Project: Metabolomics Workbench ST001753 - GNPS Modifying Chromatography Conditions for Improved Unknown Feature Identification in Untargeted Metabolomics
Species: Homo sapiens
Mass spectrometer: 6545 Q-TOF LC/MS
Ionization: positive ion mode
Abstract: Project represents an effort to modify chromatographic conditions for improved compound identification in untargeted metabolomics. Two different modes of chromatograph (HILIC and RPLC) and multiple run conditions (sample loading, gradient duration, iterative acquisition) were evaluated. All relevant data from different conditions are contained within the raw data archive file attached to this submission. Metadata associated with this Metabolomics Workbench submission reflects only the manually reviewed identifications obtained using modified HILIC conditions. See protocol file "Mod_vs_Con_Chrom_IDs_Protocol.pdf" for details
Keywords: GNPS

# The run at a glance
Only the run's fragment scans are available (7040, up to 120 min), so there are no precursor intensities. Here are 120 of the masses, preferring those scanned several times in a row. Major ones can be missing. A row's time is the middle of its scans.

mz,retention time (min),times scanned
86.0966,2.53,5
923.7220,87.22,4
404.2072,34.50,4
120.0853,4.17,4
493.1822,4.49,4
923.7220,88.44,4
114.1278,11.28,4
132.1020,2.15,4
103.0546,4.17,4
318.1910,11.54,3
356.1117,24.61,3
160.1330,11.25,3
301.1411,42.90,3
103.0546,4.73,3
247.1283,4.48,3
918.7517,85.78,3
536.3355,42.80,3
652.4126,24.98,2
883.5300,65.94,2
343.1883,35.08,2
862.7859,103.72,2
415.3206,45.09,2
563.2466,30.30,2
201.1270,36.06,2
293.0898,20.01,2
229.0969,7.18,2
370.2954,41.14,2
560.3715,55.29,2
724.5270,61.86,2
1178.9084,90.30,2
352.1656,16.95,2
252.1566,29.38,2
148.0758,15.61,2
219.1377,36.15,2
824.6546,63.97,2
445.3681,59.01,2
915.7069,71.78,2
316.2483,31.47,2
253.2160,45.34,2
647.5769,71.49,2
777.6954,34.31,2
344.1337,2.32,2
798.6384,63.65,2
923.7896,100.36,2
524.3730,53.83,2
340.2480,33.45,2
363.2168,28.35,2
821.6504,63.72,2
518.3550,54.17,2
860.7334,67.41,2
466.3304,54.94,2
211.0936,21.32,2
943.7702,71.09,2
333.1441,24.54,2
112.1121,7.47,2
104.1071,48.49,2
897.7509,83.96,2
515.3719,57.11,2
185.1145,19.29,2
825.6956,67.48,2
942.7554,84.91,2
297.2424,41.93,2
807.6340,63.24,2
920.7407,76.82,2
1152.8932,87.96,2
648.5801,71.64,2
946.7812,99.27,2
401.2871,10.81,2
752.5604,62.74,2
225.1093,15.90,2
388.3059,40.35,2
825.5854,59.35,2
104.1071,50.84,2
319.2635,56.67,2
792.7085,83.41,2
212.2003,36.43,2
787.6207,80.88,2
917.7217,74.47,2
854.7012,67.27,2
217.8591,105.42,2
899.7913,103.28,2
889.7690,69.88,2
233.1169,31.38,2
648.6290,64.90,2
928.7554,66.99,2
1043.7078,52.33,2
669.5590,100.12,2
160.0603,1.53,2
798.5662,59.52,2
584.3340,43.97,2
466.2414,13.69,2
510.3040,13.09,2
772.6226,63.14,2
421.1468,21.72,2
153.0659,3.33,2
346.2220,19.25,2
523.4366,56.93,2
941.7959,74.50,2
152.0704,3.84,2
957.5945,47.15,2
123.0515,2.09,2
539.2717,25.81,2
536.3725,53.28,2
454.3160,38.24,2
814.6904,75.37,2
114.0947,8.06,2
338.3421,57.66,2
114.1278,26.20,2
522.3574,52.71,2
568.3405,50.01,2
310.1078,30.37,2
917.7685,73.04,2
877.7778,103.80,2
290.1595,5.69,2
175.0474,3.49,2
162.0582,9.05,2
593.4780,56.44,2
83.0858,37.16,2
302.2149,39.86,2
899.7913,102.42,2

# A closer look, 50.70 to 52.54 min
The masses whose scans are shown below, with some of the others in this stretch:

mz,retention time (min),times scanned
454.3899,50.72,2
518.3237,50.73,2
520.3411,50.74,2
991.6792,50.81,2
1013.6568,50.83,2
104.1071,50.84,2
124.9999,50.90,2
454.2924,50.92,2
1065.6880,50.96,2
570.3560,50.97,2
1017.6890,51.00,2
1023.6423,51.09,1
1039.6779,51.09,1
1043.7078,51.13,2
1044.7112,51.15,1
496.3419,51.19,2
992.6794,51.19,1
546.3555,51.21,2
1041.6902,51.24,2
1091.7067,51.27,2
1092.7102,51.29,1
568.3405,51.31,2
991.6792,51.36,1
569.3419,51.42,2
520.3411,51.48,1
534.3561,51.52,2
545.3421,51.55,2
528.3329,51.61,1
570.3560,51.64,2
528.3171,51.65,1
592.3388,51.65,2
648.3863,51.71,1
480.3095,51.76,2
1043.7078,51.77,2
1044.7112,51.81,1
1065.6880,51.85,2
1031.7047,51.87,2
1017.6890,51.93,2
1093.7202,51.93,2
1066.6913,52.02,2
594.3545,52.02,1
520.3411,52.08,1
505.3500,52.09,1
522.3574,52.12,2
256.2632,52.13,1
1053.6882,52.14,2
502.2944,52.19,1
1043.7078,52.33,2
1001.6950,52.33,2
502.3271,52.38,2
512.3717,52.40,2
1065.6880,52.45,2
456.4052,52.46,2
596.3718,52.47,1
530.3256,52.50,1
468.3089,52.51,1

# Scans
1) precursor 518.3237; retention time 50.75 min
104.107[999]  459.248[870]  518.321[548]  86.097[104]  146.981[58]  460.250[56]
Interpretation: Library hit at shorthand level: LPC 16:0 | C24H50NO7P | [M+Na]+. Branching and the place of the chain on the backbone are not determined. (lysophosphatidylcholine).
Annotated peaks:
86.097 C5H12N+
104.107 C5H14NO+
146.981 C2H5NaO4P+
459.248 C21H41NaO7P+ (loss of C3H9N)
518.321 C24H50NNaO7P+ precursor

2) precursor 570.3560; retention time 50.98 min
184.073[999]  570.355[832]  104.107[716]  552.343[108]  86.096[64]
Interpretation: Fragments are those of a lysophosphatidylcholine. Mass fits LPC 22:5, C30H52NO7P, as [M+H]+.
Annotated peaks:
86.096 C5H12N+
104.107 C5H14NO+
184.073 C5H15NO4P+
552.343 C30H51NO6P+ (loss of H2O)
570.355 C30H53NO7P+ precursor

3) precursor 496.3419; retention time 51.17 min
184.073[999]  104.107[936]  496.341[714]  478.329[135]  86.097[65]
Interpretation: lysophosphatidylcholine; LPC 16:0; C24H50NO7P; [M+H]+.
Annotated peaks:
86.097 C5H12N+
104.107 C5H14NO+
184.073 C5H15NO4P+
478.329 C24H49NO6P+ (loss of H2O)
496.341 C24H51NO7P+ precursor

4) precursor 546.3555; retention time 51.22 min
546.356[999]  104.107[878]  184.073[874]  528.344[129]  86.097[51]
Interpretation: [M+H]+ of LPC 20:3, C28H52NO7P (rule-based lipid annotation).
Annotated peaks:
86.097 C5H12N+
104.107 C5H14NO+
184.073 C5H15NO4P+
528.344 C28H51NO6P+ (loss of H2O)
546.356 C28H53NO7P+ precursor

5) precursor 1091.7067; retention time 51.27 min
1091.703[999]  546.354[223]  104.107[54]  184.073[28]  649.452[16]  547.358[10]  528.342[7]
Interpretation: Elutes with scan 4, and the two masses fit one molecule, C28H52NO7P, as [M+H]+ there and [2M+H]+ here. That would make the ion C56H105N2O14P2+.

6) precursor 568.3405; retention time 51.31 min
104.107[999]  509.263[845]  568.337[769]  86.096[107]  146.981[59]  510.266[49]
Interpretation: Likely formula C28H52NO7P ([M+Na]+, ion C28H52NNaO7P+). (p = 0.94). Likely class: Glycerophospholipids.
Annotated peaks:
86.096 C5H12N+
104.107 C5H14NO+
146.981 C2H5NaO4P+
509.263 C25H43NaO7P+ (loss of C3H9N)
568.337 C28H52NNaO7P+ precursor

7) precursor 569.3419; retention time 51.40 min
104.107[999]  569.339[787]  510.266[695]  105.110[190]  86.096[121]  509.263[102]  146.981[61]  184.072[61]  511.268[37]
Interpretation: Losses from the precursor: C3H9N to 510.266. Low-mass fragments fit 104.107 C5H14NO+, 86.096 C5H12N+. Commonly read as 104.107 (choline), though other structures fit.

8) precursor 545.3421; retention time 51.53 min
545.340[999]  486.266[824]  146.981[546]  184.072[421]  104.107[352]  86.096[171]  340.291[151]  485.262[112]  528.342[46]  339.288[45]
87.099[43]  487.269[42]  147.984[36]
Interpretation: Losses from the precursor: C3H9N to 486.266. Low-mass fragments fit 104.107 C5H14NO+, 86.096 C5H12N+. Commonly read as 104.107 (choline), though other structures fit.

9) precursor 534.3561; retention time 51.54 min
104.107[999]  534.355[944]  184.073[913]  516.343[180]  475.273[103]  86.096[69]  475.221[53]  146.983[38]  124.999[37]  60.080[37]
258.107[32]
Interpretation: Likely formula C27H52NO7P ([M+H]+, ion C27H53NO7P+). (p = 0.96). Likely class: Glycerophospholipids.
Annotated peaks:
86.096 C5H12N+
104.107 C5H14NO+
184.073 C5H15NO4P+
516.343 C27H51NO6P+ (loss of H2O)
534.355 C27H53NO7P+ precursor

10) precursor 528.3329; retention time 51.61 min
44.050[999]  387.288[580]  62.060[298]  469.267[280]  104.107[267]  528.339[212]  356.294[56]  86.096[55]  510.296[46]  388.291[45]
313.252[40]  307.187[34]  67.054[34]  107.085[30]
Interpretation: Candidate ion formulas, none certain: C31H46NO6+ 0.53. Assuming C31H46NO6+: fragment formulas: 387.288 C25H39O3+, 356.294 C24H38NO+, 313.252 C22H33O+, 104.107 C5H14NO+, 86.096 C5H12N+, 62.060 C2H8NO+, 44.050 C2H6N+.

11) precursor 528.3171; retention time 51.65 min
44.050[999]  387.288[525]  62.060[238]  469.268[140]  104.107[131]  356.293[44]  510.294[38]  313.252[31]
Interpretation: Low-mass fragments fit 104.107 C5H14NO+, 62.060 C2H8NO+, 44.050 C2H6N+.

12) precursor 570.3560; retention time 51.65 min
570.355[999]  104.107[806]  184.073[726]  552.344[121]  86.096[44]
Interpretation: LPC 22:5, C30H52NO7P, [M+H]+; lysophosphatidylcholine by its class-specific fragments.
Annotated peaks:
86.096 C5H12N+
104.107 C5H14NO+
184.073 C5H15NO4P+
552.344 C30H51NO6P+ (loss of H2O)
570.355 C30H53NO7P+ precursor

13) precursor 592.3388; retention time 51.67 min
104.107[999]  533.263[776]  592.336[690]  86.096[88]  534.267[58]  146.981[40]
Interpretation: Elutes with scan 12, and together they fit one molecule, C30H52NO7P, as [M+H]+ there and [M+Na]+ here. A weak lead: LPC 22:5, C30H52NO7P, [M+Na]+. (p = 0.57).
Annotated peaks:
86.096 C5H12N+
104.107 C5H14NO+
533.263 C27H43NaO7P+ (loss of C3H9N)
592.336 C30H52NNaO7P+ precursor

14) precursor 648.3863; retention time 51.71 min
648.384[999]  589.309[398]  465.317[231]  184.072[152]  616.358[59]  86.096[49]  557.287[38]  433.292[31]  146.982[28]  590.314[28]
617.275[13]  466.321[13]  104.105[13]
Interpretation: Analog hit: PC 21:1;O2 | [M+Na]+ | delta +16.0313 | +CH4. That gives C30H60NO10P ([M+Na]+). The scaffold is a hypothesis.
Annotated peaks:
86.096 C5H12N+
146.982 C2H5NaO4P+
465.317 C25H46NaO6+
648.384 C30H60NNaO10P+ precursor

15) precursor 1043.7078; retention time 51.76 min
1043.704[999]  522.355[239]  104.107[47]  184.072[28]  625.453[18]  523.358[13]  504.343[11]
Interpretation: Ion formula C52H105N2O14P2+; adduct and structure open.

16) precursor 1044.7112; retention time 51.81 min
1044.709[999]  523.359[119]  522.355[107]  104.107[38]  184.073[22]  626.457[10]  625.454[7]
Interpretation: Best ion formula, uncertain: C52H105N2O14P2+. The selected precursor is its M+1 isotope peak.

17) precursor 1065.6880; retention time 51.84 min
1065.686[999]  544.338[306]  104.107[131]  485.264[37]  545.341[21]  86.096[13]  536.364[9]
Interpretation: Ion formula C52H104N2NaO14P2+; adduct and structure open.

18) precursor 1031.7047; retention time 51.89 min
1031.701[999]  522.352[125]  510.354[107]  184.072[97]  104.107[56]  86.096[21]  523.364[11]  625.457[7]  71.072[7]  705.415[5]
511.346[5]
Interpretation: Low-mass fragments fit 104.107 C5H14NO+, 86.096 C5H12N+. Commonly read as 104.107 (choline), though other structures fit.

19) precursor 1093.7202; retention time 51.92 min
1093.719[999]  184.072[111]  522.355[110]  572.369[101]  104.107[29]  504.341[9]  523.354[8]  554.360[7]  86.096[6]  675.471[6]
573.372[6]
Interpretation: Low-mass fragments fit 104.107 C5H14NO+, 86.096 C5H12N+. Commonly read as 104.107 (choline), though other structures fit.

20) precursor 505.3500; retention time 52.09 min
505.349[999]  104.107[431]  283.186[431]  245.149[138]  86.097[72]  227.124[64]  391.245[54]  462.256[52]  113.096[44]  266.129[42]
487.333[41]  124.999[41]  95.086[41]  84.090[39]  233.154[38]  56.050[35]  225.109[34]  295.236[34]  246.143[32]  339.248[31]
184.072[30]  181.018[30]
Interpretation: Low-mass fragments fit 113.096 C7H13O+, 104.107 C5H14NO+, 86.097 C5H12N+, 56.050 C3H6N+. Commonly read as 104.107 (choline), though other structures fit.

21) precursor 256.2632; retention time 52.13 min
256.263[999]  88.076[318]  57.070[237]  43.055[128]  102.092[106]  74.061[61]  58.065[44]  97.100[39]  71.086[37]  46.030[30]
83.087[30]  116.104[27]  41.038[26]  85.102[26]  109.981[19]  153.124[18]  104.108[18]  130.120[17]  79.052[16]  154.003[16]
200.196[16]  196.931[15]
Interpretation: [M+H]+ of C16H33NO; probably Palmitamide, CCCCCCCCCCCCCCCC(N)=O or a near isomer. (p = 0.83). Likely class: Fatty Acyls.
Annotated peaks:
41.038 C3H5+
43.055 C3H7+
57.070 C4H9+
58.065 C3H8N+
71.086 C5H11+
74.061 C3H8NO+
85.102 C6H13+
88.076 C4H10NO+
102.092 C5H12NO+
104.108 C5H14NO+
256.263 C16H34NO+ precursor

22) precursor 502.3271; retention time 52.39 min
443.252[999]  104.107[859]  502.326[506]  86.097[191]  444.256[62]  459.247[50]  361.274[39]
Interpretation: Likely formula C24H50NO6P ([M+Na]+, ion C24H50NNaO6P+). (p = 1.00). Likely class: Glycerophospholipids.
Annotated peaks:
86.097 C5H12N+
104.107 C5H14NO+
443.252 C21H41NaO6P+ (loss of C3H9N)
502.326 C24H50NNaO6P+ precursor

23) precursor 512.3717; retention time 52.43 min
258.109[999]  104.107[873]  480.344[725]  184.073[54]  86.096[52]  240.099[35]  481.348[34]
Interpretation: Likely formula C25H54NO7P ([M+H]+, ion C25H55NO7P+). (p = 0.99). Likely class: Glycerophospholipids.
Chance of each structure for C25H54NO7P [M+H]+:
1-O-(2-methoxyhexadecyl)-glycerol-3-phosphocholine, CCCCCCCCCCCCCCC(COCC(O)COP(=O)([O-])OCC[N+](C)(C)C)OC (0.23)
CCCCCCCCCCCCCCCC(OC)OCC(O)COP(=O)([O-])OCC[N+](C)(C)C (in silico) (0.13)
something else (0.64)
Annotated peaks:
86.096 C5H12N+
104.107 C5H14NO+
184.073 C5H15NO4P+
258.109 C8H21NO6P+
480.344 C24H51NO6P+ (loss of CH4O)

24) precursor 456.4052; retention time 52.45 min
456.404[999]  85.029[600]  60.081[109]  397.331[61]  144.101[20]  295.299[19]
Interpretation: Level 3: CAR 20:0 | C27H53NO4 | [M+H]+.
Annotated peaks:
60.081 C3H10N+
85.029 C4H5O2+
397.331 C24H45O4+ (loss of C3H9N)
456.404 C27H54NO4+ precursor

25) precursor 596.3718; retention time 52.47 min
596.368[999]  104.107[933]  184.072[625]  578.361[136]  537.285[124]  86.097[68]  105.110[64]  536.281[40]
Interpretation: LPC 24:6, C32H54NO7P, [M+H]+; lysophosphatidylcholine by its class-specific fragments. Double-bond position and branching are not determined.
Annotated peaks:
86.097 C5H12N+
104.107 C5H14NO+
184.072 C5H15NO4P+
578.361 C32H53NO6P+ (loss of H2O)
596.368 C32H55NO7P+ precursor

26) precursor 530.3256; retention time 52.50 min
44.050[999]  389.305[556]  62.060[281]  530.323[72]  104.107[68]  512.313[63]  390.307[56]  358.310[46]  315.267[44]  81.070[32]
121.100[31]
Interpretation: lysophosphatidylethanolamine; LPE 22:4; C27H48NO7P; [M+H]+.
Annotated peaks:
44.050 C2H6N+
62.060 C2H8NO+
315.267 C22H35O+
358.310 C24H40NO+
389.305 C25H41O3+
512.313 C27H47NO6P+ (loss of H2O)
530.323 C27H49NO7P+ precursor

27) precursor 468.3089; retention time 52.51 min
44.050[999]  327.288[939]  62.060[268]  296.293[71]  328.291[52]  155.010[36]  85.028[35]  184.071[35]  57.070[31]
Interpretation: Fragments are those of a lysophosphatidylethanolamine. Mass fits LPE 17:0, C22H46NO7P, as [M+H]+. The spectrum gives chain length, not branching or attachment site.
Annotated peaks:
44.050 C2H6N+
62.060 C2H8NO+
296.293 C19H38NO+
327.288 C20H39O3+

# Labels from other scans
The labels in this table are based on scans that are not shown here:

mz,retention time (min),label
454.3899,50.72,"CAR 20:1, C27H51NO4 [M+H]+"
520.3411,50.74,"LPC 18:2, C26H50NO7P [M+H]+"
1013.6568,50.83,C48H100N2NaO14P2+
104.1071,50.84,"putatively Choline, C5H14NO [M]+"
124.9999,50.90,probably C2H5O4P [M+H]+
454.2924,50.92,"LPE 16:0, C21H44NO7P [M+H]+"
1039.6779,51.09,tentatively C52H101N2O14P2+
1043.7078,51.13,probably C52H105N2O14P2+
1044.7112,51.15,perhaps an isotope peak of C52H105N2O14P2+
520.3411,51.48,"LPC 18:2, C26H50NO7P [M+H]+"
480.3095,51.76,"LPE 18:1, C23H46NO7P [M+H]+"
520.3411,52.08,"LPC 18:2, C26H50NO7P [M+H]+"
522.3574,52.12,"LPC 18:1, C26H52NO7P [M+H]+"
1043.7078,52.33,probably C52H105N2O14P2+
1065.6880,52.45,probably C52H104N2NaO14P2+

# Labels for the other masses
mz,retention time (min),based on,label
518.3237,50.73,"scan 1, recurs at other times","putatively LPC 16:0, C24H50NO7P [M+Na]+ (perhaps background, or a peak's tail)"
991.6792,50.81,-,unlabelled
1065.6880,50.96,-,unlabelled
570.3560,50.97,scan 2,"LPC 22:5, C30H52NO7P [M+H]+"
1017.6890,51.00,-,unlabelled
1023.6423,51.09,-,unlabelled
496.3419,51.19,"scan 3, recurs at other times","LPC 16:0, C24H50NO7P [M+H]+ (perhaps background, or a peak's tail)"
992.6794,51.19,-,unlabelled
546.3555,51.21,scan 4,"LPC 20:3, C28H52NO7P [M+H]+"
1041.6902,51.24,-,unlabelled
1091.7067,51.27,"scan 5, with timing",probably [2M+H]+ of the molecule that gives 546.3555 (LPC 20:3)
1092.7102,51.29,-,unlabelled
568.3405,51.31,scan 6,probably C28H52NO7P [M+Na]+
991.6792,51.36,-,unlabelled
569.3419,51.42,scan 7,unlabelled
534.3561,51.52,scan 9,probably C27H52NO7P [M+H]+
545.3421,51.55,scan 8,unlabelled
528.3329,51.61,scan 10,unlabelled
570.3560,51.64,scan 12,"LPC 22:5, C30H52NO7P [M+H]+"
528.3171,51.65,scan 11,unlabelled
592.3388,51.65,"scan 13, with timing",probably [M+Na]+ of the molecule that gives 570.3560 (LPC 22:5)
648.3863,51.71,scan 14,probably C30H60NO10P [M+Na]+
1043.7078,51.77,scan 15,probably C52H105N2O14P2+
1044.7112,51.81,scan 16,perhaps an isotope peak of C52H105N2O14P2+
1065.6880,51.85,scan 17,probably C52H104N2NaO14P2+
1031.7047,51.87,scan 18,unlabelled
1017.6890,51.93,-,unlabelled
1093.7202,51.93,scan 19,unlabelled
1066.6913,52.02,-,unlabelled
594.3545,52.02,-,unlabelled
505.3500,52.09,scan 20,unlabelled
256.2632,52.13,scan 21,"likely Palmitamide or an isomer, C16H33NO [M+H]+, usually a lab contaminant"
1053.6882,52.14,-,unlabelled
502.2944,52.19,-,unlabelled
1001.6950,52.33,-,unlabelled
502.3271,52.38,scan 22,probably C24H50NO6P [M+Na]+
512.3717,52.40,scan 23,probably C25H54NO7P [M+H]+
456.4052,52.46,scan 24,"CAR 20:0, C27H53NO4 [M+H]+"
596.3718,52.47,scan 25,"LPC 24:6, C32H54NO7P [M+H]+"
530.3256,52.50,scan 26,"LPE 22:4, C27H48NO7P [M+H]+"
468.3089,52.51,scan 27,"LPE 17:0, C22H46NO7P [M+H]+"

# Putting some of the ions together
- At 51.21 min, 2 masses probably come from one molecule, LPC 20:3 (C28H52NO7P): 546.3555 [M+H]+ and 1091.7067 [2M+H]+.
- At 51.64 min, 2 masses probably come from one molecule, LPC 22:5 (C30H52NO7P): 570.3560 [M+H]+ and 592.3388 [M+Na]+.